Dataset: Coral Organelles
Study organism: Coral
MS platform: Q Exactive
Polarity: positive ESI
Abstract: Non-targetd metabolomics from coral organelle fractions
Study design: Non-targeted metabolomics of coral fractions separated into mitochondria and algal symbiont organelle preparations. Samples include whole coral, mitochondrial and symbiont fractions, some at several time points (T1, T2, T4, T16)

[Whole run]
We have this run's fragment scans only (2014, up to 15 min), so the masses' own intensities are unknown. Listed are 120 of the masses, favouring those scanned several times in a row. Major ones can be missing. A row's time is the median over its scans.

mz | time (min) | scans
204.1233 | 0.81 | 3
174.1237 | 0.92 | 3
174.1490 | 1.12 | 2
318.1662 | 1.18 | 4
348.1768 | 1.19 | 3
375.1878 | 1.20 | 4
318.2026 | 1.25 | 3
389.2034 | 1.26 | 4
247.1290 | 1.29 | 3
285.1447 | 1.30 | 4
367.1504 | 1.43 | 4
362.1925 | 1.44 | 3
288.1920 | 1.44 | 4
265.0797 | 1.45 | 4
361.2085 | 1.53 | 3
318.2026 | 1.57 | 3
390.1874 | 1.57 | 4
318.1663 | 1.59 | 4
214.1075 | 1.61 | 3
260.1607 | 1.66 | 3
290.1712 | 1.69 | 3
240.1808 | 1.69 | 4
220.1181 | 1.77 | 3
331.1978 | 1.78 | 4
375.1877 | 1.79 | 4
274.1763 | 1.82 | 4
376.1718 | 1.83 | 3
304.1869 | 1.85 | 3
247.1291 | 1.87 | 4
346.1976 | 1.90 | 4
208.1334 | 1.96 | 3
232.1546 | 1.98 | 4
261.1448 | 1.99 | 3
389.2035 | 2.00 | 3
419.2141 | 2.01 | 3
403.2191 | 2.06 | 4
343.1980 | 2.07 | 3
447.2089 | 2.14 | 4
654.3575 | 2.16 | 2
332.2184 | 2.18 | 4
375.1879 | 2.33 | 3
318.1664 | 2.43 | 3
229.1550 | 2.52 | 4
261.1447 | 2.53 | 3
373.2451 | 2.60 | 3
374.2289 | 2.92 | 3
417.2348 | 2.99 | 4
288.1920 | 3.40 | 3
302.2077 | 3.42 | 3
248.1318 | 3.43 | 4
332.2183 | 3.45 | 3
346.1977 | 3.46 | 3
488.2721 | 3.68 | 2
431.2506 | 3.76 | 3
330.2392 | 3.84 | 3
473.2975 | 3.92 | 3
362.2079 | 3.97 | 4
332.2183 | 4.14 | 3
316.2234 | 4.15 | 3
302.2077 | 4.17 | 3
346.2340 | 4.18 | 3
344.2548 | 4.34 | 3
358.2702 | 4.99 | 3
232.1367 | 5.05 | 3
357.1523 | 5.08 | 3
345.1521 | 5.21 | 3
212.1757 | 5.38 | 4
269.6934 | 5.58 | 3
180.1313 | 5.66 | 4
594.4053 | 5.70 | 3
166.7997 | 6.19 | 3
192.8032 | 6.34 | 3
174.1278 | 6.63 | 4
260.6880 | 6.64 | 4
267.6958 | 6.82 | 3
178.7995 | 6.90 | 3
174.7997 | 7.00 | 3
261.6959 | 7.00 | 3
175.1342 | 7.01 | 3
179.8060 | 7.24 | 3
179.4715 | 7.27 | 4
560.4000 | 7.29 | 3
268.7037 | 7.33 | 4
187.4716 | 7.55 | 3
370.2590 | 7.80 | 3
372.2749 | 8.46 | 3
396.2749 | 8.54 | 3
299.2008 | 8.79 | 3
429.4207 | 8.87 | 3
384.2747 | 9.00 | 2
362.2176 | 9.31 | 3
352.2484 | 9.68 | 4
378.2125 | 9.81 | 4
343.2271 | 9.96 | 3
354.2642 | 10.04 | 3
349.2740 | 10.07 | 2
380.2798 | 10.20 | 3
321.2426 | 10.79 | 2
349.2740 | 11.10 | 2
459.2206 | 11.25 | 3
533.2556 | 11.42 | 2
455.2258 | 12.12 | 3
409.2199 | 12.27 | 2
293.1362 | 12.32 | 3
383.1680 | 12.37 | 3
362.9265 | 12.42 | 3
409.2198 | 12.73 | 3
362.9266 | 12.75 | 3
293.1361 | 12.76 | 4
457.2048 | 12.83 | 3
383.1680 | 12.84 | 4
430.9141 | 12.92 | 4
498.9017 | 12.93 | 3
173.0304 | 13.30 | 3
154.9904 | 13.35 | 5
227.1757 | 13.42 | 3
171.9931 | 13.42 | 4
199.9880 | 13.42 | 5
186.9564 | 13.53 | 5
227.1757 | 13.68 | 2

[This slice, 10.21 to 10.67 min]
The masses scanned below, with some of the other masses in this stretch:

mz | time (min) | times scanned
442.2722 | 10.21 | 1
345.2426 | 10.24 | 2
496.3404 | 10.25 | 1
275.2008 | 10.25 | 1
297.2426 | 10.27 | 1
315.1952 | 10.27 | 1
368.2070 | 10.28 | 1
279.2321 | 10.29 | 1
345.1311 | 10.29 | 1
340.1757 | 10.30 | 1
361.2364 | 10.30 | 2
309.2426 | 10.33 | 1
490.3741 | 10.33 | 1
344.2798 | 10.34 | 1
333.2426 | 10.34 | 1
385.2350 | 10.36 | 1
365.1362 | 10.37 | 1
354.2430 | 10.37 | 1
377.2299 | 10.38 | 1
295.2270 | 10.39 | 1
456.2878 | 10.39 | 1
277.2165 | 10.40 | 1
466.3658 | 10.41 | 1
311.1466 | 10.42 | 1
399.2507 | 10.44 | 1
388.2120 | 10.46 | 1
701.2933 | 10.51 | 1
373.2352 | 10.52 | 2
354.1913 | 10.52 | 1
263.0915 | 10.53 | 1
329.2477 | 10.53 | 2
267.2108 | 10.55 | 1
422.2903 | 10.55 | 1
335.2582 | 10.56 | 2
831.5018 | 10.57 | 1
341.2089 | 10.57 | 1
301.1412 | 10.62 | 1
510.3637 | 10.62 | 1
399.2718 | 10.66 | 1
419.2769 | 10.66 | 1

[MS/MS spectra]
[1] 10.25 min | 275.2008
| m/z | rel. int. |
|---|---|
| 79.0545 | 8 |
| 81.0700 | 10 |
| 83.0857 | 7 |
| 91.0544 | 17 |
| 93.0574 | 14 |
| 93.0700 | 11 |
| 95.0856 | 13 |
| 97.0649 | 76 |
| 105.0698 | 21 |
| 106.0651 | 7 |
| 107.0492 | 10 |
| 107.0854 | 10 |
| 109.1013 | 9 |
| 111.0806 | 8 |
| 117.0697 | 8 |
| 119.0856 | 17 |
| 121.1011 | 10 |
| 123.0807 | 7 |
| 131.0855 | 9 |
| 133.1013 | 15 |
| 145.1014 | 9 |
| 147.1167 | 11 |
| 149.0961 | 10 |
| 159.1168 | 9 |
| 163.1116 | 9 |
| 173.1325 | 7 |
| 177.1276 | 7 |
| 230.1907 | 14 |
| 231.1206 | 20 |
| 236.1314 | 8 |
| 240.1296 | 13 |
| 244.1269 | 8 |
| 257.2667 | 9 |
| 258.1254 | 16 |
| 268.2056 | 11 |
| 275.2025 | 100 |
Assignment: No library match. Candidate ion formulas, none certain: C18H27O2+ 0.35. Fragments with one fitting formula: 173.1325 C13H17+, 163.1116 C11H15O+, 159.1168 C12H15+, 149.0961 C10H13O+, 147.1167 C11H15+, 145.1014 C11H13+, 133.1013 C10H13+, 131.0855 C10H11+, 123.0807 C8H11O+, 121.1011 C9H13+, 119.0856 C9H11+, 117.0697 C9H9+, 111.0806 C7H11O+, 109.1013 C8H13+, 107.0854 C8H11+, 107.0492 C7H7O+, 105.0698 C8H9+, 97.0649 C6H9O+, 95.0856 C7H11+, 93.0700 C7H9+, 91.0544 C7H7+, 83.0857 C6H11+, 81.0700 C6H9+, 79.0545 C6H7+.

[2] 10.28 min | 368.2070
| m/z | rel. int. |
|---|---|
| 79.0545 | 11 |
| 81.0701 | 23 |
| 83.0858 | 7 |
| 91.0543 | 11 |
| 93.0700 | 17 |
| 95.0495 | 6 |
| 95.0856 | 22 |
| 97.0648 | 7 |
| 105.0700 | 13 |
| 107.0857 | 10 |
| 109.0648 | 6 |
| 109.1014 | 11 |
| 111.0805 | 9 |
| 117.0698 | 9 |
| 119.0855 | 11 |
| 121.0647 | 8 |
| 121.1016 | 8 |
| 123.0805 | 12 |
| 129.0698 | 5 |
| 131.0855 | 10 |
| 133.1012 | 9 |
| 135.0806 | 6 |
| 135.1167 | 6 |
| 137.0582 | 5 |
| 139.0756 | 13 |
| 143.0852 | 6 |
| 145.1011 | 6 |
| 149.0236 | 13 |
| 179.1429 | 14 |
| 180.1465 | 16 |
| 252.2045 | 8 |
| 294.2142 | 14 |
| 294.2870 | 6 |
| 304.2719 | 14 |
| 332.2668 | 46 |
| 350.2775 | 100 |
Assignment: Composition C19H30NO6+; not identified further. This scan alone may not settle the call.

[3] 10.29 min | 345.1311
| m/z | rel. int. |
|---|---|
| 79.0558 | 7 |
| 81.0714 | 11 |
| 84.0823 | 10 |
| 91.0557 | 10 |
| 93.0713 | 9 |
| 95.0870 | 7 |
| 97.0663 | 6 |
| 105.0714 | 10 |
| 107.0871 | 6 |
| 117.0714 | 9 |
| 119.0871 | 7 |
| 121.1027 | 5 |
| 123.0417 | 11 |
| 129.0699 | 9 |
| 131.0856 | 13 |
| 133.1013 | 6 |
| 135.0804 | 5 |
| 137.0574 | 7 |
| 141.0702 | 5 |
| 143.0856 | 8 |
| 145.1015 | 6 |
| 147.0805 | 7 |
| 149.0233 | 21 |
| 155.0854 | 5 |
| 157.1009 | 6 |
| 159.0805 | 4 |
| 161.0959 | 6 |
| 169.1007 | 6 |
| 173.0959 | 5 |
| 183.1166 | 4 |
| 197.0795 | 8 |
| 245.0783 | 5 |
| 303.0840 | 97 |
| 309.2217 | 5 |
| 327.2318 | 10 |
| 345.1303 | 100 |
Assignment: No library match. No formula scored well. Mass differences fit C3H6 to 303.0840. Fragments with one fitting formula: 161.0959 C11H13O+, 157.1009 C12H13+, 155.0854 C12H11+, 145.1015 C11H13+, 143.0856 C11H11+, 135.0804 C9H11O+, 133.1013 C10H13+, 131.0856 C10H11+, 129.0699 C10H9+.

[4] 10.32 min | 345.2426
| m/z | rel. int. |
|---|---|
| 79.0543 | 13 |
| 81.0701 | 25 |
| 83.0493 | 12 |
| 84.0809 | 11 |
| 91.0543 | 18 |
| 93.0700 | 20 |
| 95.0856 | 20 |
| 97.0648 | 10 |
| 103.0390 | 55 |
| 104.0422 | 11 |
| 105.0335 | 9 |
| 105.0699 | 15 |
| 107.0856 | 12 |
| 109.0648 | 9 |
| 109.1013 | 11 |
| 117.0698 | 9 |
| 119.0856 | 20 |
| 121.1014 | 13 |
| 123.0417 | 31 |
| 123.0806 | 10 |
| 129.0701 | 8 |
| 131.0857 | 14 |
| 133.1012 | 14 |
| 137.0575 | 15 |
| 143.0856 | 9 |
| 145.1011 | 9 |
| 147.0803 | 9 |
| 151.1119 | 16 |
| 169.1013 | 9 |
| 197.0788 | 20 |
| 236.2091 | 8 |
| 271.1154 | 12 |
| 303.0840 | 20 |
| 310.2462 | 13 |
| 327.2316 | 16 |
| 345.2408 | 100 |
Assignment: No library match. No formula scored well. Mass differences fit H2O to 327.2316. Fragments with one fitting formula: 169.1013 C13H13+, 151.1119 C10H15O+, 145.1011 C11H13+, 143.0856 C11H11+, 133.1012 C10H13+, 131.0857 C10H11+, 129.0701 C10H9+, 123.0806 C8H11O+, 121.1014 C9H13+, 119.0856 C9H11+, 117.0698 C9H9+, 109.1013 C8H13+, 109.0648 C7H9O+, 107.0856 C8H11+, 105.0699 C8H9+, 103.0390 C4H7O3+, 97.0648 C6H9O+, 95.0856 C7H11+, 93.0700 C7H9+, 91.0543 C7H7+, 84.0809 C5H10N+, 83.0493 C5H7O+, 81.0701 C6H9+, 79.0543 C6H7+.

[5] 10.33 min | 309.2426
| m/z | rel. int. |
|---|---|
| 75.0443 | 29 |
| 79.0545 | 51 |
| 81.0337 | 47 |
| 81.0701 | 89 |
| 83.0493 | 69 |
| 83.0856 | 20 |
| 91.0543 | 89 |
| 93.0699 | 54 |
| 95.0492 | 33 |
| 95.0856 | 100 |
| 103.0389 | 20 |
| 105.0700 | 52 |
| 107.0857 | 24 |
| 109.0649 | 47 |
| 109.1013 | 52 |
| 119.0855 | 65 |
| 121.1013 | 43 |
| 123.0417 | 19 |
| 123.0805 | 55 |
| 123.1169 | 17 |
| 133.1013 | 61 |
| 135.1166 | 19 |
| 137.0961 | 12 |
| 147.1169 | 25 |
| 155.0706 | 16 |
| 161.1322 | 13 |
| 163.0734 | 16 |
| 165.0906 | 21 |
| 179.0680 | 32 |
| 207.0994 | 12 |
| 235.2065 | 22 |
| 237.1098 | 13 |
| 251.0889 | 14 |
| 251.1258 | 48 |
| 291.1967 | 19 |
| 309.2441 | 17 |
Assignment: A weak lead: MG 16:2, C19H34O4, [M+H-H2O]+.
Assigned peaks:
- 75.0443: C3H7O2+
- 79.0545: C6H7+
- 81.0337: C5H5O+
- 81.0701: C6H9+
- 83.0493: C5H7O+
- 83.0856: C6H11+
- 91.0543: C7H7+
- 93.0699: C7H9+
- 95.0492: C6H7O+
- 95.0856: C7H11+
- 103.0389: C4H7O3+
- 105.0700: C8H9+
- 107.0857: C8H11+
- 109.0649: C7H9O+
- 109.1013: C8H13+
- 119.0855: C9H11+
- 121.1013: C9H13+
- 123.0805: C8H11O+
- 123.1169: C9H15+
- 133.1013: C10H13+
- 135.1166: C10H15+
- 137.0961: C9H13O+
- 147.1169: C11H15+
- 155.0706: C8H11O3+
- 161.1322: C12H17+
- 165.0906: C10H13O2+
- 235.2065: C16H27O+ loss of C3H6O2
- 309.2441: C19H33O3+ (precursor)

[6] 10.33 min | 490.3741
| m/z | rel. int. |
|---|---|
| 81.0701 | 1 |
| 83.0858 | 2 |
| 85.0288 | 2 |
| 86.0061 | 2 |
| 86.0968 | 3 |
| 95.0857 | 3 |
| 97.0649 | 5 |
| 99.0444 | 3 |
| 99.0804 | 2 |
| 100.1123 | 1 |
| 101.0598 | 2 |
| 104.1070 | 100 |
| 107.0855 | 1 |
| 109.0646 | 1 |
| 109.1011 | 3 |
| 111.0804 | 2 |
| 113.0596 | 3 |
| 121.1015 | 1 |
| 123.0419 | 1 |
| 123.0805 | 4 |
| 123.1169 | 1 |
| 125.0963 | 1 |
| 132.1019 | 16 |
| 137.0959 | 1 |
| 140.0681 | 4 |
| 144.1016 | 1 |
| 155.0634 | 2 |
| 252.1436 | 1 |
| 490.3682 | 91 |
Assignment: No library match. Candidate ion formulas, none certain: C26H52NO7+ 0.79. Under C26H52NO7+: assigned product ions: 123.0805 C8H11O+, 97.0649 C6H9O+.

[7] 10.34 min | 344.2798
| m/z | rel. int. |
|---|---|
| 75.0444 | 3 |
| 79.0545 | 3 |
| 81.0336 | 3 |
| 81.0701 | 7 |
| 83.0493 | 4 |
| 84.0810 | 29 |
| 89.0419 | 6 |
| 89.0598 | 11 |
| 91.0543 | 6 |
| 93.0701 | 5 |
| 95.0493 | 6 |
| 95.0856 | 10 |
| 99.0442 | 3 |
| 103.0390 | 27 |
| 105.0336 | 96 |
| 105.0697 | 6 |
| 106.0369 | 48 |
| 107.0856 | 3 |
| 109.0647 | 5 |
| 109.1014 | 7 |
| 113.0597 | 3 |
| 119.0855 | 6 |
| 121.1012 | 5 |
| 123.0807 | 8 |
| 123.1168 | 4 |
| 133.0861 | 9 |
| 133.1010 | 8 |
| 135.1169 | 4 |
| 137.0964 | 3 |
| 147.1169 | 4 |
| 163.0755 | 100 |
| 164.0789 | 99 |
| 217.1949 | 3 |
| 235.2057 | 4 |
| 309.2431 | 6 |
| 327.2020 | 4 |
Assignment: Elutes with scan 5, and together they fit one molecule, C19H34O4, as [M+H-H2O]+ there and [M+NH4]+ here. That would make the ion C19H38NO4+.
Assigned peaks:
- 81.0701: C6H9+
- 83.0493: C5H7O+
- 84.0810: C5H10N+
- 91.0543: C7H7+
- 93.0701: C7H9+
- 95.0493: C6H7O+
- 95.0856: C7H11+
- 103.0390: C4H7O3+
- 105.0336: C7H5O+
- 105.0697: C8H9+
- 109.0647: C7H9O+
- 109.1014: C8H13+
- 119.0855: C9H11+
- 121.1012: C9H13+
- 123.0807: C8H11O+
- 133.1010: C10H13+
- 163.0755: C10H11O2+
- 235.2057: C16H27O+
- 309.2431: C19H33O3+ loss of H2O + NH3

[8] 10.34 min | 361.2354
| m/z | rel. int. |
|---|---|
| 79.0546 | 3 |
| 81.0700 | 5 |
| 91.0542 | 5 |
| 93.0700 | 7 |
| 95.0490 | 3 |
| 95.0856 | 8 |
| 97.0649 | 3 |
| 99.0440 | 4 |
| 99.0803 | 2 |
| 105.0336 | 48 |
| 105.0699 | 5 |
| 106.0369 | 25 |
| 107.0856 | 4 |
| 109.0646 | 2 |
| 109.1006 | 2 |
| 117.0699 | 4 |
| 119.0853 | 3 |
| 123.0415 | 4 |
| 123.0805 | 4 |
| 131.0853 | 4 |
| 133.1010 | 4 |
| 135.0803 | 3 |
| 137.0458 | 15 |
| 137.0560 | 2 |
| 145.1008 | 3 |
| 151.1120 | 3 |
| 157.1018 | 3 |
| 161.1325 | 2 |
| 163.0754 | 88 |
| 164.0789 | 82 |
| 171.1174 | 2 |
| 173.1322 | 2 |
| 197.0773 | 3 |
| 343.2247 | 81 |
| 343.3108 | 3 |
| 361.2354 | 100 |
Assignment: Ion formula probably C20H34NaO4+.
Assigned peaks:
- 81.0700: C6H9+
- 91.0542: C7H7+
- 93.0700: C7H9+
- 95.0856: C7H11+
- 99.0440: C5H7O2+
- 105.0336: C7H5O+
- 105.0699: C8H9+
- 107.0856: C8H11+
- 117.0699: C9H9+
- 123.0415: C5H8NaO2+
- 123.0805: C8H11O+
- 131.0853: C10H11+
- 133.1010: C10H13+
- 163.0754: C10H11O2+
- 343.2247: C20H32NaO3+ loss of H2O
- 361.2354: C20H34NaO4+ (precursor)

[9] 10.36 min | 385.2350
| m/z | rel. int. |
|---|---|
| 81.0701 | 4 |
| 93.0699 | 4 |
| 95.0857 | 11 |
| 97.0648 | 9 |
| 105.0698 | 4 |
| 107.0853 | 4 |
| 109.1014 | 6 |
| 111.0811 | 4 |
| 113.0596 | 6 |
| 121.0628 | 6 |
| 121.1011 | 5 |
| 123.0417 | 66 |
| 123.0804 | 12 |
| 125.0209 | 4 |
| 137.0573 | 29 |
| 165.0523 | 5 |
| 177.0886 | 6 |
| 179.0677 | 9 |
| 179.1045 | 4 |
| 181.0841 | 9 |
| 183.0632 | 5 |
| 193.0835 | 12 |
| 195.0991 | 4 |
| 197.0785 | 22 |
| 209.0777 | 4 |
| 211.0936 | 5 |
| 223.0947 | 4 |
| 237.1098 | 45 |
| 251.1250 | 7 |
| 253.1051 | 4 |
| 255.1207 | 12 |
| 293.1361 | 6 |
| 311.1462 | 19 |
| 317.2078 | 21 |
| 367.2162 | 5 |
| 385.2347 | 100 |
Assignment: Ion C22H34NaO4+, likely [M+Na]+ of C22H34O4; structure open.
Assigned peaks:
- 81.0701: C6H9+
- 93.0699: C7H9+
- 95.0857: C7H11+
- 97.0648: C6H9O+
- 105.0698: C8H9+
- 107.0853: C8H11+
- 109.1014: C8H13+
- 111.0811: C7H11O+
- 113.0596: C6H9O2+
- 121.0628: C6H10NaO+
- 121.1011: C9H13+
- 123.0417: C5H8NaO2+
- 123.0804: C8H11O+
- 125.0209: C4H6NaO3+
- 137.0573: C6H10NaO2+
- 165.0523: C7H10NaO3+
- 177.0886: C9H14NaO2+
- 179.0677: C8H12NaO3+
- 179.1045: C9H16NaO2+
- 181.0841: C8H14NaO3+
- 183.0632: C7H12NaO4+
- 193.0835: C9H14NaO3+
- 195.0991: C9H16NaO3+
- 197.0785: C8H14NaO4+
- 209.0777: C9H14NaO4+
- 211.0936: C9H16NaO4+
- 223.0947: C10H16NaO4+
- 237.1098: C11H18NaO4+
- 251.1250: C12H20NaO4+
- 385.2347: C22H34NaO4+ (precursor)

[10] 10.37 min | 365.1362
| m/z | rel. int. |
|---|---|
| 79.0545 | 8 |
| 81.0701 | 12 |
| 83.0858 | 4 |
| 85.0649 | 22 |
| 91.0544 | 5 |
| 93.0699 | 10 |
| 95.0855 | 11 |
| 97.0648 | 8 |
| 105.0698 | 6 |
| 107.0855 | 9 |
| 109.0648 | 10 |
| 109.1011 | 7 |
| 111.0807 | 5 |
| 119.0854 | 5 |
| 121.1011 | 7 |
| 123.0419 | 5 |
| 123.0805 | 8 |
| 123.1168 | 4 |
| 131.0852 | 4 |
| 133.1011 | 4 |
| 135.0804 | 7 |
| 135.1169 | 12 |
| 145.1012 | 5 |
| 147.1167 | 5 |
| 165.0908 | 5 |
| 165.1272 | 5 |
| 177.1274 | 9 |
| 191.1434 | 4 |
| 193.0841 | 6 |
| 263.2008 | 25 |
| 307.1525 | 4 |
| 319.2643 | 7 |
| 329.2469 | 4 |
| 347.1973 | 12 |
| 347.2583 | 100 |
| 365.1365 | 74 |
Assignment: Ion formula probably C20H22NaO5+. Another ion of the same compound would help confirm this.

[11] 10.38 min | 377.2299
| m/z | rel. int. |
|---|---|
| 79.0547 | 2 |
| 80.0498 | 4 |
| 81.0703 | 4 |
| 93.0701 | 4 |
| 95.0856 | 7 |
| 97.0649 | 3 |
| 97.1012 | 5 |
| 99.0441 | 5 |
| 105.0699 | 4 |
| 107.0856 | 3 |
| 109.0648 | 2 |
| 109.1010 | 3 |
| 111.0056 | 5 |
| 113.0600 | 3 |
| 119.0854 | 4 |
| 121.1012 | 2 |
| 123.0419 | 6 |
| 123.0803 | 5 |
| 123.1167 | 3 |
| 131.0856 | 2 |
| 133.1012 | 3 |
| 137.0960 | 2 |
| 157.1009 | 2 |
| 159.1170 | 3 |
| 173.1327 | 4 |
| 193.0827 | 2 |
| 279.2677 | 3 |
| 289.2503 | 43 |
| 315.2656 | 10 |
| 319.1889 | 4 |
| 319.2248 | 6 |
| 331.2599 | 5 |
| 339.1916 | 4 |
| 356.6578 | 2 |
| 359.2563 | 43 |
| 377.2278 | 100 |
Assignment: Ion formula probably C20H34NaO5+.
Assigned peaks:
- 79.0547: C6H7+
- 81.0703: C6H9+
- 93.0701: C7H9+
- 95.0856: C7H11+
- 97.0649: C6H9O+
- 97.1012: C7H13+
- 99.0441: C5H7O2+
- 105.0699: C8H9+
- 107.0856: C8H11+
- 109.0648: C7H9O+
- 109.1010: C8H13+
- 111.0056: C3H4NaO3+
- 113.0600: C6H9O2+
- 119.0854: C9H11+
- 121.1012: C9H13+
- 123.0419: C5H8NaO2+
- 123.0803: C8H11O+
- 123.1167: C9H15+
- 131.0856: C10H11+
- 133.1012: C10H13+
- 137.0960: C9H13O+
- 157.1009: C12H13+
- 159.1170: C12H15+
- 173.1327: C13H17+
- 193.0827: C9H14NaO3+
- 289.2503: C18H34NaO+ loss of C2O4
- 319.1889: C17H28NaO4+ loss of C3H6O
- 319.2248: C18H32NaO3+ loss of C2H2O2
- 377.2278: C20H34NaO5+ (precursor)

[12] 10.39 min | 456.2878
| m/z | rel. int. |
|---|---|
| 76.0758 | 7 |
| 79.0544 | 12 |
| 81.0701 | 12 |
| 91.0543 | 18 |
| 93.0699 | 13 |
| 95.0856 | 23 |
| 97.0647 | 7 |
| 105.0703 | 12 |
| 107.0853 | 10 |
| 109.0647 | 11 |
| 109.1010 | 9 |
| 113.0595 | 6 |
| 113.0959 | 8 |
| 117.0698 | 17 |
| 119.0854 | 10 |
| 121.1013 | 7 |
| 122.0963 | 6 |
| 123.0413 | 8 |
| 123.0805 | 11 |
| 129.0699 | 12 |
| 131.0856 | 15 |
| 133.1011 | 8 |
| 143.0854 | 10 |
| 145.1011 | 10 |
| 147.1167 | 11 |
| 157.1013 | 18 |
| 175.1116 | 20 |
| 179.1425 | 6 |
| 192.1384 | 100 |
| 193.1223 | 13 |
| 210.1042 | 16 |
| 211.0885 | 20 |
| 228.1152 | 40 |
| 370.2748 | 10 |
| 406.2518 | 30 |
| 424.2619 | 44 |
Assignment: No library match. Candidate ion formulas, none certain: C24H43NO5P+ 0.38. Mass differences fit CH4O to 424.2619. Fragments with one fitting formula: 157.1013 C12H13+, 147.1167 C11H15+, 145.1011 C11H13+, 143.0854 C11H11+, 133.1011 C10H13+, 131.0856 C10H11+, 129.0699 C10H9+, 123.0805 C8H11O+, 122.0963 C8H12N+, 121.1013 C9H13+, 119.0854 C9H11+, 117.0698 C9H9+, 113.0959 C7H13O+, 113.0595 C6H9O2+, 109.1010 C8H13+, 109.0647 C7H9O+, 107.0853 C8H11+, 105.0703 C8H9+, 97.0647 C6H9O+, 95.0856 C7H11+, 93.0699 C7H9+, 91.0543 C7H7+, 81.0701 C6H9+, 79.0544 C6H7+, 76.0758 C3H10NO+.

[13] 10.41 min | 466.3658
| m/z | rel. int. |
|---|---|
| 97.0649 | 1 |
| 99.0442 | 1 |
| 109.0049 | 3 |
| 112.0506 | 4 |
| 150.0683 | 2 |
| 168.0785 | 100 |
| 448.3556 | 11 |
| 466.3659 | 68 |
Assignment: Ion formula probably C24H53NO5P+.
Assigned peaks:
- 168.0785: C5H15NO3P+
- 448.3556: C24H51NO4P+ loss of H2O
- 466.3659: C24H53NO5P+ (precursor)

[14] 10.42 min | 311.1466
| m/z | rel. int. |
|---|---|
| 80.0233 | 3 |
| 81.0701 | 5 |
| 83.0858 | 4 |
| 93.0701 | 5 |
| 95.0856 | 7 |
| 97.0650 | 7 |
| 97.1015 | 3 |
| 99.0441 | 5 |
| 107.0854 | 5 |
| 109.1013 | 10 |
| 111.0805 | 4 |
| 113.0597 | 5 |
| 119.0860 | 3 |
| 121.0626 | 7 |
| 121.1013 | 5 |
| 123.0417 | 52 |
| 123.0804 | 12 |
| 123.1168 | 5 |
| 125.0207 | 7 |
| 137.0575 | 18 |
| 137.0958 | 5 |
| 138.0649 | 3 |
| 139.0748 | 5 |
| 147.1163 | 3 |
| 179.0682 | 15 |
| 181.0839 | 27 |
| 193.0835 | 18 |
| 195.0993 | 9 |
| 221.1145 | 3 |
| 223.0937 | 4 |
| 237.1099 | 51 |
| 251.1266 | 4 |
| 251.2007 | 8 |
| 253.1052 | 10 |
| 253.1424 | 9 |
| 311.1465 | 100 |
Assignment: Ion C14H24NaO6+, likely [M+Na]+ of C14H24O6; structure open.
Assigned peaks:
- 81.0701: C6H9+
- 83.0858: C6H11+
- 93.0701: C7H9+
- 95.0856: C7H11+
- 97.0650: C6H9O+
- 97.1015: C7H13+
- 99.0441: C5H7O2+
- 107.0854: C8H11+
- 109.1013: C8H13+
- 111.0805: C7H11O+
- 113.0597: C6H9O2+
- 119.0860: C9H11+
- 121.0626: C6H10NaO+
- 121.1013: C9H13+
- 123.0417: C5H8NaO2+
- 123.0804: C8H11O+
- 123.1168: C9H15+
- 125.0207: C4H6NaO3+
- 137.0575: C6H10NaO2+
- 137.0958: C9H13O+
- 139.0748: C8H11O2+
- 147.1163: C11H15+
- 179.0682: C8H12NaO3+
- 181.0839: C8H14NaO3+
- 193.0835: C9H14NaO3+
- 195.0993: C9H16NaO3+
- 221.1145: C11H18NaO3+ loss of C3H6O3
- 223.0937: C10H16NaO4+ loss of C4H8O2
- 237.1099: C11H18NaO4+ loss of C3H6O2
- 253.1052: C11H18NaO5+ loss of C3H6O
- 311.1465: C14H24NaO6+ (precursor)

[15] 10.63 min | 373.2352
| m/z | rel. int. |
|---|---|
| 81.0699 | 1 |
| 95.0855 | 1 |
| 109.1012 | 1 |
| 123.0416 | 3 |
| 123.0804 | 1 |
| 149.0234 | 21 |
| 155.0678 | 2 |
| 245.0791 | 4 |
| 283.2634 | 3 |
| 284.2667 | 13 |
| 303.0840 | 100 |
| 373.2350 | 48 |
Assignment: Composition C21H34NaO4+; not identified further. Another ion of the same compound would help confirm this.

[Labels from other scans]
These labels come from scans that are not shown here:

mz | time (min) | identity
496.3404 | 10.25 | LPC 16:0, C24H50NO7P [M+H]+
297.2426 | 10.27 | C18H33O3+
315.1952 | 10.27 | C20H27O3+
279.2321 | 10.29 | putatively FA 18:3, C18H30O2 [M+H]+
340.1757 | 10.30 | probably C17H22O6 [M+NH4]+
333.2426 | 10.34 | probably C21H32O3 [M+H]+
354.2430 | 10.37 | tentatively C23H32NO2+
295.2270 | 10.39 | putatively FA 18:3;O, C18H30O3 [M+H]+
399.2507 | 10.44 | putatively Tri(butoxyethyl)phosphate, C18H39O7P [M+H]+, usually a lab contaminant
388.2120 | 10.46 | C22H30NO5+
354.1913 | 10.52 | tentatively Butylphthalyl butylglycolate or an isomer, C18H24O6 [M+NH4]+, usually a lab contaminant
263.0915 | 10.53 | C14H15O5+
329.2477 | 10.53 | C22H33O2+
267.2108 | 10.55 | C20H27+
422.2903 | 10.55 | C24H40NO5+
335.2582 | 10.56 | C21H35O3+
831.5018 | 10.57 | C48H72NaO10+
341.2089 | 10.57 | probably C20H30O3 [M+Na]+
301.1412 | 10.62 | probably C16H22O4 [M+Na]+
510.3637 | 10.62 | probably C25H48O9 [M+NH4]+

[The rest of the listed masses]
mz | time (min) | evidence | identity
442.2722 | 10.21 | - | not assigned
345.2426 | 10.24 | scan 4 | not assigned
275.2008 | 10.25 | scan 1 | not assigned
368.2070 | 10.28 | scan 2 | probably C19H30NO6+
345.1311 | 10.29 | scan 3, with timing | probably [M+Na]+ of the molecule that gives 340.1757 (C17H22O6)
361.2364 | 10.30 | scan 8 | tentatively C20H34NaO4+
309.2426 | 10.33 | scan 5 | tentatively MG 16:2, C19H34O4 [M+H-H2O]+
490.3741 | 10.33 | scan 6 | not assigned
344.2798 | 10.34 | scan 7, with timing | probably [M+NH4]+ of the molecule that gives 309.2426 (tentatively MG 16:2)
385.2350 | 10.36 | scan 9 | probably C22H34O4 [M+Na]+
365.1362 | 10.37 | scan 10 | tentatively C20H22NaO5+
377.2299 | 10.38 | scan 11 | tentatively C20H34NaO5+
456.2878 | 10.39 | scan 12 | not assigned
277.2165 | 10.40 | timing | probably [M+H-H2O]+ of the molecule that gives 295.2270 (putatively FA 18:3;O)
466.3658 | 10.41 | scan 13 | tentatively C24H53NO5P+
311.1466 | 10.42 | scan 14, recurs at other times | probably C14H24O6 [M+Na]+ (perhaps background, or a peak's tail)
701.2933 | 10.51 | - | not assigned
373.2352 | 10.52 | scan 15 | probably C21H34NaO4+
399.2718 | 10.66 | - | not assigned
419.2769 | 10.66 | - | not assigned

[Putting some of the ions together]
- At 10.30 min, 2 masses probably come from one molecule, C17H22O6: 340.1757 [M+NH4]+ and 345.1311 [M+Na]+.
- At 10.33 min, 2 masses probably come from one molecule, tentatively MG 16:2 (C19H34O4): 309.2426 [M+H-H2O]+ and 344.2798 [M+NH4]+.
- At 10.39 min, 2 masses probably come from one molecule, putatively FA 18:3;O (C18H30O3): 295.2270 [M+H]+ and 277.2165 [M+H-H2O]+.